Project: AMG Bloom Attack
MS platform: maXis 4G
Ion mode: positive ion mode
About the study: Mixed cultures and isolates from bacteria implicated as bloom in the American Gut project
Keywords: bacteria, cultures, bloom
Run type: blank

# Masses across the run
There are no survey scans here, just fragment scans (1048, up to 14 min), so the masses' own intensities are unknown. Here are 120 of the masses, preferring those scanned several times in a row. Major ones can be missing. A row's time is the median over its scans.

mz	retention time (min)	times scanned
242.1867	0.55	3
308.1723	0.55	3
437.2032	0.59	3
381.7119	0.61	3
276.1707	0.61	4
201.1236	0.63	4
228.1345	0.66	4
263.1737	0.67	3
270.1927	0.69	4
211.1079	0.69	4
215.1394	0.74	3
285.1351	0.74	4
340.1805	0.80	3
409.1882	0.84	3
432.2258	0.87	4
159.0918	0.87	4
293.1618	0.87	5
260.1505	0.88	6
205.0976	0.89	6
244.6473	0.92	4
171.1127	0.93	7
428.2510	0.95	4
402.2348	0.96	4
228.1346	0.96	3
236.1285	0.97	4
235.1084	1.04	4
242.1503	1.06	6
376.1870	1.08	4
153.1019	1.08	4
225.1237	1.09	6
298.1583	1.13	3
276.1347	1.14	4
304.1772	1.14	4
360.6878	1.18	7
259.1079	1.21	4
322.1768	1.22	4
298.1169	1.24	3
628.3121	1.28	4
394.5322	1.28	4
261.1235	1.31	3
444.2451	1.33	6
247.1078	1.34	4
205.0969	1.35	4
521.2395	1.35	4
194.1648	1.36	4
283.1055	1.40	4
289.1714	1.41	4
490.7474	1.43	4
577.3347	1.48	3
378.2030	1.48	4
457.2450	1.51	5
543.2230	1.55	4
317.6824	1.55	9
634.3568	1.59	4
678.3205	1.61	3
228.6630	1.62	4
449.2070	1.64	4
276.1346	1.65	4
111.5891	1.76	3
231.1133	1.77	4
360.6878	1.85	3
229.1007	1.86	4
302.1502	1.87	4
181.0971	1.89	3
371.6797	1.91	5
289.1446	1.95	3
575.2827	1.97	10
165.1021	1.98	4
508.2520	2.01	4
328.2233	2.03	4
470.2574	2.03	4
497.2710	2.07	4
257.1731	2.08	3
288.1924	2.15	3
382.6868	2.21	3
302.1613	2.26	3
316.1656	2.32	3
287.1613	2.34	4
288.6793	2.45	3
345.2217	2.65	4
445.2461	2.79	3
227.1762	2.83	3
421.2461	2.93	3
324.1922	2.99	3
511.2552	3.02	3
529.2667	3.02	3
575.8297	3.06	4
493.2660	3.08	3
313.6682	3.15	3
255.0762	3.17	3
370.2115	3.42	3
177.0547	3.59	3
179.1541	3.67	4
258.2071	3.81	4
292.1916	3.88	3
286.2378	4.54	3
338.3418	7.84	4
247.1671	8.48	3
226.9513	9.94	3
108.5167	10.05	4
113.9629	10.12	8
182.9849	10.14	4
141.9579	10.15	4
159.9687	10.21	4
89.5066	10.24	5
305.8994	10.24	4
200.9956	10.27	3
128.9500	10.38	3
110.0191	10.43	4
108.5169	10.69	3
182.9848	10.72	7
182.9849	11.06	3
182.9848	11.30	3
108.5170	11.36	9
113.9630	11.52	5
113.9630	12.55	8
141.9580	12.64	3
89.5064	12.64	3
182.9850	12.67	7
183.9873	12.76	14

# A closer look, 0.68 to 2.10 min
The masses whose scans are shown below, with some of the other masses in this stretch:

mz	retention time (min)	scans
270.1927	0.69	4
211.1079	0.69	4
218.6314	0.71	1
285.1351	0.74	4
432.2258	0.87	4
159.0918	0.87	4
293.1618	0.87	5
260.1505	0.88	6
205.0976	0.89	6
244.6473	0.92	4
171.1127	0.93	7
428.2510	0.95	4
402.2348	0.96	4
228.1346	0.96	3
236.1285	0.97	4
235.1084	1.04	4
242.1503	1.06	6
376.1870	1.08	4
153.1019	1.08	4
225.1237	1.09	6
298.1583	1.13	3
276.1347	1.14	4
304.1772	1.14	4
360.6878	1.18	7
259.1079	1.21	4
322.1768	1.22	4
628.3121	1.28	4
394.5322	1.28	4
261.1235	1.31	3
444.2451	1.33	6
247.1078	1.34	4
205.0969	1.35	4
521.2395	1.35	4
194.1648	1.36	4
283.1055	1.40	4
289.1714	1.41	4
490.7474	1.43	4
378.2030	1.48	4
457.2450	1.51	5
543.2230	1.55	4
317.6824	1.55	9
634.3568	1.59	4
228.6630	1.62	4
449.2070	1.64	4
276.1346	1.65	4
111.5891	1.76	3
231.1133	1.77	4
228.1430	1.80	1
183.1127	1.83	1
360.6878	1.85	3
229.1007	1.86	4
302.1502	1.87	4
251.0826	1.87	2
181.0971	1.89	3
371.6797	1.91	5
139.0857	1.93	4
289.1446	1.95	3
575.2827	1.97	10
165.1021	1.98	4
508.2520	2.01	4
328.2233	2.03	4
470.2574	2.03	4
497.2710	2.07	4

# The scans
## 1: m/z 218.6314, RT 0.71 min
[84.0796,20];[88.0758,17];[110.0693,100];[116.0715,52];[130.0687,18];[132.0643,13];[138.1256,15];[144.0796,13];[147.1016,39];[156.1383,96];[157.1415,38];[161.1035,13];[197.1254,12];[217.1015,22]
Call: No annotation.

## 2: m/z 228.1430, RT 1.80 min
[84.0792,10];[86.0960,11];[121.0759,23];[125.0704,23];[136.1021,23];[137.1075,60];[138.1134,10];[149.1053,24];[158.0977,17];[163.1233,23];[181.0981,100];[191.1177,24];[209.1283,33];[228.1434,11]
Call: Fragments with one fitting formula: 86.0960 C5H12N+.

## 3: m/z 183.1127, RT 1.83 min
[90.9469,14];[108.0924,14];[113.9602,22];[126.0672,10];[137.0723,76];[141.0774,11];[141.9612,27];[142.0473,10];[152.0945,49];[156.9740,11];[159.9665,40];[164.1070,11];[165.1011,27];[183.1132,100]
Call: Tentative composition C9H15N2O2+.

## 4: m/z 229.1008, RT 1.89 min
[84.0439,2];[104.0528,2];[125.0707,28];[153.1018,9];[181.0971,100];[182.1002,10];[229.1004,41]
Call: [M+H]+ of C10H16N2O2S; a weak lead is cyclo(methionylpropyl), CSCCC1NC(=O)C2CCCN2C1=O or something close to it.
Assigned peaks: 125.0707 C6H9N2O+; 153.1018 C8H13N2O+ (C2H4OS lost); 181.0971 C9H13N2O2+ (CH4S lost); 229.1004 C10H17N2O2S+ precursor

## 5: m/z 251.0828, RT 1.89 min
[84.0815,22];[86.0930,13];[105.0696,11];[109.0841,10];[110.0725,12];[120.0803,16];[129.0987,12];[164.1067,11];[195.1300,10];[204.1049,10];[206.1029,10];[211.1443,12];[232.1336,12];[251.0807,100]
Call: Elutes with scan 4, and together they fit one molecule, C10H16N2O2S, as [M+H]+ there and [M+Na]+ here. So this ion is probably C10H16N2NaO2S+.

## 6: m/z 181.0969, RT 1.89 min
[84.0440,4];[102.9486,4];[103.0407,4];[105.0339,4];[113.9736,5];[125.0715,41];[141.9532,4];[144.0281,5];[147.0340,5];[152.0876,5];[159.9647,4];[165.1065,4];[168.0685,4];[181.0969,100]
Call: Tentative composition C9H13N2O2+. May be an in-source fragment.
Assigned peaks: 84.0440 C4H6NO+ (C5H7NO lost); 105.0339 C7H5O+ (C2H8N2O lost); 125.0715 C6H9N2O+ (C3H4O lost); 181.0969 C9H13N2O2+ precursor

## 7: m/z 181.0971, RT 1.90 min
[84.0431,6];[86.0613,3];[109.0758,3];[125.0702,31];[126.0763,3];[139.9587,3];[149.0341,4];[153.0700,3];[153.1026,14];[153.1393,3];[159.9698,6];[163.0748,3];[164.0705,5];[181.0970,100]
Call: Tentative composition C9H13N2O2+. May be an in-source fragment.
Assigned peaks: 84.0431 C4H6NO+ (C5H7NO lost); 86.0613 C4H8NO+ (C5H5NO lost); 109.0758 C6H9N2+ (C3H4O2 lost); 125.0702 C6H9N2O+ (C3H4O lost); 153.1026 C8H13N2O+ (CO lost); 164.0705 C9H10NO2+ (NH3 lost); 181.0970 C9H13N2O2+ precursor

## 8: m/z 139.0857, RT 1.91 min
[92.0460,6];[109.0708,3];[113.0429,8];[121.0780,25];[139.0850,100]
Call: Composition C7H11N2O+; not identified further. A better scan would help confirm this.

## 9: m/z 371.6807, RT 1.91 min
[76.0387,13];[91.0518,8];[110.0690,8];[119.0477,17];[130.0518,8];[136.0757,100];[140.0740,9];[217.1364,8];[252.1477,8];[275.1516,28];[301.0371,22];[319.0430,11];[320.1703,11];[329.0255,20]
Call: Fragments with one fitting formula: 76.0387 C2H6NO2+.

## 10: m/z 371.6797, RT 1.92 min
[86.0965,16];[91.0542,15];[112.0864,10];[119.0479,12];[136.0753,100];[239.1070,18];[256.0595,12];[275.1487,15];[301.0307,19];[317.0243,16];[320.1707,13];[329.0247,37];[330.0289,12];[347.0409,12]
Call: Fragments with one fitting formula: 91.0542 C7H7+, 86.0965 C5H12N+. Commonly read as 91.0542 (benzyl or tropylium), 86.0965 (leucine or isoleucine immonium), though other structures fit.

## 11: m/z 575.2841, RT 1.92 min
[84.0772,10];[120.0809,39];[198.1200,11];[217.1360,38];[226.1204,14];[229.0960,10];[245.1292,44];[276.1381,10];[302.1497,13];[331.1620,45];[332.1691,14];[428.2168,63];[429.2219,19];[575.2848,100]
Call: Likely NC(=O)CCC(NC(=O)C1CCCN1C(=O)C1CCCN1C(=O)C(N)Cc1ccccc1)C(=O)NC(CO)C(=O)O or a close isomer (C27H38N6O8, [M+H]+).
Assigned peaks: 120.0809 C8H10N+; 229.0960 C13H13N2O2+; 245.1292 C14H17N2O2+; 276.1381 C19H18NO+; 302.1497 C16H20N3O3+; 575.2848 C27H39N6O8+ precursor

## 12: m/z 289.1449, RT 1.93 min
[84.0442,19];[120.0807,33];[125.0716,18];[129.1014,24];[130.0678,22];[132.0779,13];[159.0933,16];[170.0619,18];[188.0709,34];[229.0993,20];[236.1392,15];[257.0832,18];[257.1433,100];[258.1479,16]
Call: Fragments with one fitting formula: 120.0807 C8H10N+. Commonly read as 120.0807 (phenylalanine immonium), though other structures fit.

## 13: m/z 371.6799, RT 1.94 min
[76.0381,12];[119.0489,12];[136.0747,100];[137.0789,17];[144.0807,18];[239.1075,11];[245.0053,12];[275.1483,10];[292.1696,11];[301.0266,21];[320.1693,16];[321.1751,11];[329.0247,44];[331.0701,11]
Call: Fragments with one fitting formula: 144.0807 C10H10N+, 76.0381 C2H6NO2+.

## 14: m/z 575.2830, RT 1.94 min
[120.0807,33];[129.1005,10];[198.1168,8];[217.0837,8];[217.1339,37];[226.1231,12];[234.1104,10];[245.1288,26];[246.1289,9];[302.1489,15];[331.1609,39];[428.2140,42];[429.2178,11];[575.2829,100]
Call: [M+H]+ of C27H38N6O8; a weak lead is NC(=O)CCC(NC(=O)C1CCCN1C(=O)C1CCCN1C(=O)C(N)Cc1ccccc1)C(=O)NC(CO)C(=O)O or something close to it.
Assigned peaks: 120.0807 C8H10N+; 217.1339 C13H17N2O+; 226.1231 C15H16NO+; 245.1288 C14H17N2O2+; 246.1289 C18H16N+; 302.1489 C16H20N3O3+; 575.2829 C27H39N6O8+ precursor

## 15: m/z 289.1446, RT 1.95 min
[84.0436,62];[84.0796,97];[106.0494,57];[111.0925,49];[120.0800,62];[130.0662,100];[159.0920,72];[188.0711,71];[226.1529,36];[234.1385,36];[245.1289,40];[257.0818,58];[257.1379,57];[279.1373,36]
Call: Fragments with one fitting formula: 111.0925 C6H11N2+, 84.0796 C5H10N+. Commonly read as 84.0796 (lysine or pipecolate immonium), though other structures fit.

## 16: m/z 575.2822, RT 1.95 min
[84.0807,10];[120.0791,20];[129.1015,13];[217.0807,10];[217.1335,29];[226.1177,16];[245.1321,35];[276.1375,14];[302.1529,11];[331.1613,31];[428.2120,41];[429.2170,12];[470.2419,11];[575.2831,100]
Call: Likely NC(=O)CCC(NC(=O)C1CCCN1C(=O)C1CCCN1C(=O)C(N)Cc1ccccc1)C(=O)NC(CO)C(=O)O or a close isomer (C27H38N6O8, [M+H]+).
Assigned peaks: 84.0807 C5H10N+; 120.0791 C8H10N+; 129.1015 C6H13N2O+; 217.1335 C13H17N2O+; 226.1177 C10H16N3O3+; 245.1321 C19H17+; 276.1375 C19H18NO+; 428.2120 C18H30N5O7+; 470.2419 C24H32N5O5+; 575.2831 C27H39N6O8+ precursor

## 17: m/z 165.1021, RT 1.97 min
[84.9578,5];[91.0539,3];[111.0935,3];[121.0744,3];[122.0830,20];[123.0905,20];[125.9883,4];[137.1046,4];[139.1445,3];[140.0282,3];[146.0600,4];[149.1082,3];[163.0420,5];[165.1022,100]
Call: C9H13N2O+; most likely C9H12N2O as [M+H]+. No structure assigned.
Assigned peaks: 91.0539 C7H7+ (C2H6N2O lost); 121.0744 C7H9N2+ (C2H4O lost); 123.0905 C7H11N2+ (C2H2O lost); 165.1022 C9H13N2O+ precursor

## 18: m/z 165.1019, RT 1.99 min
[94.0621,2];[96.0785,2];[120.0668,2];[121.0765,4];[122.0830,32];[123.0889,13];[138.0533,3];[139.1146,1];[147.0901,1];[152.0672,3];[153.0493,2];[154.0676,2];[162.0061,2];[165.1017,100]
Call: C9H13N2O+; most likely C9H12N2O as [M+H]+. No structure assigned. A better scan would help confirm this.
Assigned peaks: 121.0765 C7H9N2+ (C2H4O lost); 147.0901 C9H11N2+ (H2O lost); 165.1017 C9H13N2O+ precursor

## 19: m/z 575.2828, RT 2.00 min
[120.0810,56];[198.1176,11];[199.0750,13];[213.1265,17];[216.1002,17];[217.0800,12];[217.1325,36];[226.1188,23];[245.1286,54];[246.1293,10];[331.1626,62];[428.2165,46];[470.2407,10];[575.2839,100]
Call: Likely NC(=O)CCC(NC(=O)C1CCCN1C(=O)C1CCCN1C(=O)C(N)Cc1ccccc1)C(=O)NC(CO)C(=O)O or a close isomer (C27H38N6O8, [M+H]+).
Assigned peaks: 120.0810 C8H10N+; 199.0750 C13H11O2+; 213.1265 C15H17O+; 216.1002 C13H14NO2+; 217.1325 C13H17N2O+; 226.1188 C10H16N3O3+; 245.1286 C14H17N2O2+; 470.2407 C24H32N5O5+; 575.2839 C27H39N6O8+ precursor

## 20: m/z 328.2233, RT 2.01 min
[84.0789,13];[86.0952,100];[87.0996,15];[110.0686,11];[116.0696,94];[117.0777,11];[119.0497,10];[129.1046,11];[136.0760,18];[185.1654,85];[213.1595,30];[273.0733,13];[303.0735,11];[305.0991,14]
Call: C16H30N3O4+; most likely C16H29N3O4 as [M+H]+. No structure assigned.
Possible structures for C16H29N3O4 [M+H]+ (probability): Val-Leu-Pro, CC(C)CC(NC(=O)C(N)C(C)C)C(=O)N1CCCC1C(=O)O: 0.25; Val-Ile-Pro, CCC(C)C(NC(=O)C(N)C(C)C)C(=O)N1CCCC1C(=O)O: 0.10; something else: 0.65
Assigned peaks: 84.0789 C5H10N+; 86.0952 C5H12N+; 116.0696 C5H10NO2+; 119.0497 C8H7O+; 136.0760 C8H10NO+; 185.1654 C10H21N2O+; 213.1595 C11H21N2O2+

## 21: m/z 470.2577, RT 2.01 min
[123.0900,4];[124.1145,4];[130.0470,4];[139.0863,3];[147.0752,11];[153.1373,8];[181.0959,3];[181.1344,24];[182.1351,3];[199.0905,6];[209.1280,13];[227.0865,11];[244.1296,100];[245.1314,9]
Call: Tentative composition C21H36N5O7+. Another ion of the same compound would help confirm this.
Assigned peaks: 123.0900 C7H11N2+; 147.0752 C5H11N2O3+; 153.1373 C9H17N2+; 181.1344 C10H17N2O+; 209.1280 C11H17N2O2+; 244.1296 C10H18N3O4+

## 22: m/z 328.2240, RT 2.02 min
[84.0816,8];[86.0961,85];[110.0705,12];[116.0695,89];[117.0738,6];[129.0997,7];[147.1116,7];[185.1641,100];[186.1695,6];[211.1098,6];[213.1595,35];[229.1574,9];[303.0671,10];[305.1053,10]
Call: C16H30N3O4+; most likely C16H29N3O4 as [M+H]+. No structure assigned.
Possible structures for C16H29N3O4 [M+H]+ (probability): Val-Leu-Pro, CC(C)CC(NC(=O)C(N)C(C)C)C(=O)N1CCCC1C(=O)O: 0.29; Val-Ile-Pro, CCC(C)C(NC(=O)C(N)C(C)C)C(=O)N1CCCC1C(=O)O: 0.14; Ile-Val-Pro, CCC(C)C(N)C(=O)NC(C(=O)N1CCCC1C(=O)O)C(C)C: 0.06; Leu-Val-Pro, CC(C)CC(N)C(=O)NC(C(=O)N1CCCC1C(=O)O)C(C)C: 0.05; something else: 0.46
Assigned peaks: 84.0816 C5H10N+; 86.0961 C5H12N+; 110.0705 C5H8N3+; 116.0695 C5H10NO2+; 147.1116 C6H15N2O2+; 185.1641 C10H21N2O+; 213.1595 C11H21N2O2+

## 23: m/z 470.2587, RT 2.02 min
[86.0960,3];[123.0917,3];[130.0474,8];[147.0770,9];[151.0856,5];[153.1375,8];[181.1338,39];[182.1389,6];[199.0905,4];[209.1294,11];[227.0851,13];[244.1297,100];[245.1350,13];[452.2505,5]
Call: Tentative composition C21H36N5O7+. Another ion of the same compound would help confirm this.
Assigned peaks: 147.0770 C5H11N2O3+; 151.0856 C8H11N2O+; 153.1375 C9H17N2+; 181.1338 C10H17N2O+; 209.1294 C11H17N2O2+; 244.1297 C10H18N3O4+; 452.2505 C21H34N5O6+ (H2O lost)

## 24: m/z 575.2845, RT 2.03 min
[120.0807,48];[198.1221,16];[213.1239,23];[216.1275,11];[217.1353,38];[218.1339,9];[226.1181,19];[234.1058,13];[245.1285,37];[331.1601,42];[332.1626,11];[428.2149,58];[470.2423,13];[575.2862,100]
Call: Likely NC(=O)CCC(NC(=O)C1CCCN1C(=O)C1CCCN1C(=O)C(N)Cc1ccccc1)C(=O)NC(CO)C(=O)O or a close isomer (C27H38N6O8, [M+H]+). Likely class: Polypeptides.
Assigned peaks: 120.0807 C8H10N+; 198.1221 C9H16N3O2+; 213.1239 C10H17N2O3+; 226.1181 C10H16N3O3+; 245.1285 C14H17N2O2+; 331.1601 C13H23N4O6+; 470.2423 C24H32N5O5+; 575.2862 C27H39N6O8+ precursor

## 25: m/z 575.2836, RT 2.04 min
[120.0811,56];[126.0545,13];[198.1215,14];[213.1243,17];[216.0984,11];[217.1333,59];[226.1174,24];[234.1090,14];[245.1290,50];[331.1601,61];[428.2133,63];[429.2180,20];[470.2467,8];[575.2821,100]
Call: [M+H]+ of C27H38N6O8; a weak lead is NC(=O)CCC(NC(=O)C1CCCN1C(=O)C1CCCN1C(=O)C(N)Cc1ccccc1)C(=O)NC(CO)C(=O)O or something close to it. A better scan would help confirm this.
Assigned peaks: 120.0811 C8H10N+; 126.0545 C6H8NO2+; 213.1243 C10H17N2O3+; 216.0984 C8H14N3O4+; 217.1333 C13H17N2O+; 226.1174 C10H16N3O3+; 234.1090 C8H16N3O5+; 245.1290 C14H17N2O2+; 331.1601 C13H23N4O6+; 470.2467 C22H36N3O8+; 575.2821 C27H39N6O8+ precursor

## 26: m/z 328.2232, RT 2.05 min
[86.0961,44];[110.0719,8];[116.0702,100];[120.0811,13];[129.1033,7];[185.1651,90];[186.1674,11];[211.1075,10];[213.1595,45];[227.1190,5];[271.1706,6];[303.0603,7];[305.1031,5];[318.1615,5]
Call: C16H30N3O4+; most likely C16H29N3O4 as [M+H]+. No structure assigned.
Possible structures for C16H29N3O4 [M+H]+ (probability): Ile-Val-Pro, CCC(C)C(N)C(=O)NC(C(=O)N1CCCC1C(=O)O)C(C)C: 0.10; Val-Ile-Pro, CCC(C)C(NC(=O)C(N)C(C)C)C(=O)N1CCCC1C(=O)O: 0.08; Leu-Val-Pro, CC(C)CC(N)C(=O)NC(C(=O)N1CCCC1C(=O)O)C(C)C: 0.06; Val-Leu-Pro, CC(C)CC(NC(=O)C(N)C(C)C)C(=O)N1CCCC1C(=O)O: 0.04; something else: 0.72
Assigned peaks: 86.0961 C5H12N+; 110.0719 C5H8N3+; 116.0702 C5H10NO2+; 120.0811 C8H10N+; 129.1033 C6H13N2O+; 185.1651 C10H21N2O+; 211.1075 C10H15N2O3+; 213.1595 C11H21N2O2+

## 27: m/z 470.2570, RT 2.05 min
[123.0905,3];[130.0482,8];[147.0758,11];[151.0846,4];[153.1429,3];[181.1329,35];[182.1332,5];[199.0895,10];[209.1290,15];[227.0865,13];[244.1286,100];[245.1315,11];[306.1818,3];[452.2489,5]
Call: Tentative composition C21H36N5O7+. Another ion of the same compound would help confirm this.
Assigned peaks: 147.0758 C5H11N2O3+; 181.1329 C10H17N2O+; 209.1290 C11H17N2O2+; 244.1286 C10H18N3O4+; 452.2489 C21H34N5O6+ (H2O lost)

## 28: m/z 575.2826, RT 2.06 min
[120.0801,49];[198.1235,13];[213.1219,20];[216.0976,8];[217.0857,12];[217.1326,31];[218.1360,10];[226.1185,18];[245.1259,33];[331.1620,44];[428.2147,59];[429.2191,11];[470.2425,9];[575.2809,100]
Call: Likely NC(=O)CCC(NC(=O)C1CCCN1C(=O)C1CCCN1C(=O)C(N)Cc1ccccc1)C(=O)NC(CO)C(=O)O or a close isomer (C27H38N6O8, [M+H]+).
Assigned peaks: 120.0801 C8H10N+; 198.1235 C9H16N3O2+; 213.1219 C10H17N2O3+; 216.0976 C8H14N3O4+; 217.0857 C13H13O3+; 217.1326 C13H17N2O+; 226.1185 C10H16N3O3+; 470.2425 C24H32N5O5+; 575.2809 C27H39N6O8+ precursor

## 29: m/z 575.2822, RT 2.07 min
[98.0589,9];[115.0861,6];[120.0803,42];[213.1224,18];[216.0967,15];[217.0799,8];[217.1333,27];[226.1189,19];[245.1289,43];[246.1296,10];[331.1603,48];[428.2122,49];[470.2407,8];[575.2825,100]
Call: Likely NC(=O)CCC(NC(=O)C1CCCN1C(=O)C1CCCN1C(=O)C(N)Cc1ccccc1)C(=O)NC(CO)C(=O)O or a close isomer (C27H38N6O8, [M+H]+).
Assigned peaks: 98.0589 C5H8NO+; 115.0861 C5H11N2O+; 120.0803 C8H10N+; 213.1224 C10H17N2O3+; 216.0967 C8H14N3O4+; 217.1333 C13H17N2O+; 226.1189 C10H16N3O3+; 245.1289 C14H17N2O2+; 331.1603 C13H23N4O6+; 428.2122 C18H30N5O7+; 470.2407 C24H32N5O5+; 575.2825 C27H39N6O8+ precursor

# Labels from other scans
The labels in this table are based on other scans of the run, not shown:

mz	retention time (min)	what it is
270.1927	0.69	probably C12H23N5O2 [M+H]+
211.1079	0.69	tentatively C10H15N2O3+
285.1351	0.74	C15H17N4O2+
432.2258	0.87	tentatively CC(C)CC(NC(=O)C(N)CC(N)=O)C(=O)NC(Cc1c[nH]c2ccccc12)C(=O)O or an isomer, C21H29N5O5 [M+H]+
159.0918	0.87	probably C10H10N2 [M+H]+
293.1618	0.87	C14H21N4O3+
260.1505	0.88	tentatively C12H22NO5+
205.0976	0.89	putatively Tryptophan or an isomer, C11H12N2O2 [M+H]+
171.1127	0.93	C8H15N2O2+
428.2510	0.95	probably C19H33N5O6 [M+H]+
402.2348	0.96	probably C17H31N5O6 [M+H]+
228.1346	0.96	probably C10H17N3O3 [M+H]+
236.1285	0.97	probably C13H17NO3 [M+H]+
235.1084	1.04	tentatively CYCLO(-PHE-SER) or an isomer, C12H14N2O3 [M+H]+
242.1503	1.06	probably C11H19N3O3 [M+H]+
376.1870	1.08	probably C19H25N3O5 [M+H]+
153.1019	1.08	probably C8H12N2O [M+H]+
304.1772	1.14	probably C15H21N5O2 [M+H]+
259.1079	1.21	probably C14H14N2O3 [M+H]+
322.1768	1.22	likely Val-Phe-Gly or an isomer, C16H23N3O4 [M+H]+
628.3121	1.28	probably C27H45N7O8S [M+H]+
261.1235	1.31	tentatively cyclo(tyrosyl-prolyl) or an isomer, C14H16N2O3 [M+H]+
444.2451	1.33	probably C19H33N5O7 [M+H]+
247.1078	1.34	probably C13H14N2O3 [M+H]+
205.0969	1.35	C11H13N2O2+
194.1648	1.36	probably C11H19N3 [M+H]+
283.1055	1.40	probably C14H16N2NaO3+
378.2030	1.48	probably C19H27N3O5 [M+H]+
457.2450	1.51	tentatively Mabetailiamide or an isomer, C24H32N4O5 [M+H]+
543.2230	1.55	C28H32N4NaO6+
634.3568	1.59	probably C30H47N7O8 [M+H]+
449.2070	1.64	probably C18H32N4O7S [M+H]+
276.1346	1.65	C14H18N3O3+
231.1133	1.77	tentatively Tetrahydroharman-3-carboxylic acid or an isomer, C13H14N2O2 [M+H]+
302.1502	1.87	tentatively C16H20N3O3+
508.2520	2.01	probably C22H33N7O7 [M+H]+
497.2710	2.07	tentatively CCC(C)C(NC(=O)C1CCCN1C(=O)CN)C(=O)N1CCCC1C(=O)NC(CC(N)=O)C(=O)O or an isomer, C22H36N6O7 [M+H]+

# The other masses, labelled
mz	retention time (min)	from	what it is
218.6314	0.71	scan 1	not assigned
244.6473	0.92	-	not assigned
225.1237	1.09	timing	probably [M+H-NH3]+ of the molecule that gives 242.1503 (C11H19N3O3)
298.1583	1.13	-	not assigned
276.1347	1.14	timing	probably [M+NH4]+ of the molecule that gives 259.1079 (C14H14N2O3)
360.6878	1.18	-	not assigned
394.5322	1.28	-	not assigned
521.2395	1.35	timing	probably [2M+H]+ of the molecule that gives 261.1235 (tentatively cyclo(tyrosyl-prolyl) or an isomer)
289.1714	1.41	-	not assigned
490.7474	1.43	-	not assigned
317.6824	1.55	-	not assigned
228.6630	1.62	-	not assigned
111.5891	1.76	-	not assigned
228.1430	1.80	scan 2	not assigned
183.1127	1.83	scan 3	tentatively C9H15N2O2+
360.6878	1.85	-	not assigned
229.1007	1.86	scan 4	tentatively cyclo(methionylpropyl) or an isomer, C10H16N2O2S [M+H]+
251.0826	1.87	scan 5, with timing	probably [M+Na]+ of the molecule that gives 229.1007 (tentatively cyclo(methionylpropyl) or an isomer)
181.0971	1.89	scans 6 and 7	tentatively C9H13N2O2+
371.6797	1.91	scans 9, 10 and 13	not assigned
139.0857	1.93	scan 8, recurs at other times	probably C7H11N2O+ (perhaps background, or a peak's tail)
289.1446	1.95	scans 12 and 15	not assigned
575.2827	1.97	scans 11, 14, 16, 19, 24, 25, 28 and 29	likely NC(=O)CCC(NC(=O)C1CCCN1C(=O)C1CCCN1C(=O)C(N)Cc1ccccc1)C(=O)NC(CO)C(=O)O or an isomer, C27H38N6O8 [M+H]+
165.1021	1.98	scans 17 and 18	probably C9H12N2O [M+H]+
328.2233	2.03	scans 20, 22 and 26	probably C16H29N3O4 [M+H]+
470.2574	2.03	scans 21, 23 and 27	tentatively C21H36N5O7+

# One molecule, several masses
- At 1.06 min, 2 masses probably come from one molecule, C11H19N3O3: 242.1503 [M+H]+ and 225.1237 [M+H-NH3]+.
- At 1.21 min, 2 masses probably come from one molecule, C14H14N2O3: 259.1079 [M+H]+ and 276.1347 [M+NH4]+.
- At 1.31 min, 2 masses probably come from one molecule, tentatively cyclo(tyrosyl-prolyl) or an isomer (C14H16N2O3): 261.1235 [M+H]+ and 521.2395 [2M+H]+.
- At 1.86 min, 2 masses probably come from one molecule, tentatively cyclo(methionylpropyl) or an isomer (C10H16N2O2S): 229.1007 [M+H]+ and 251.0826 [M+Na]+.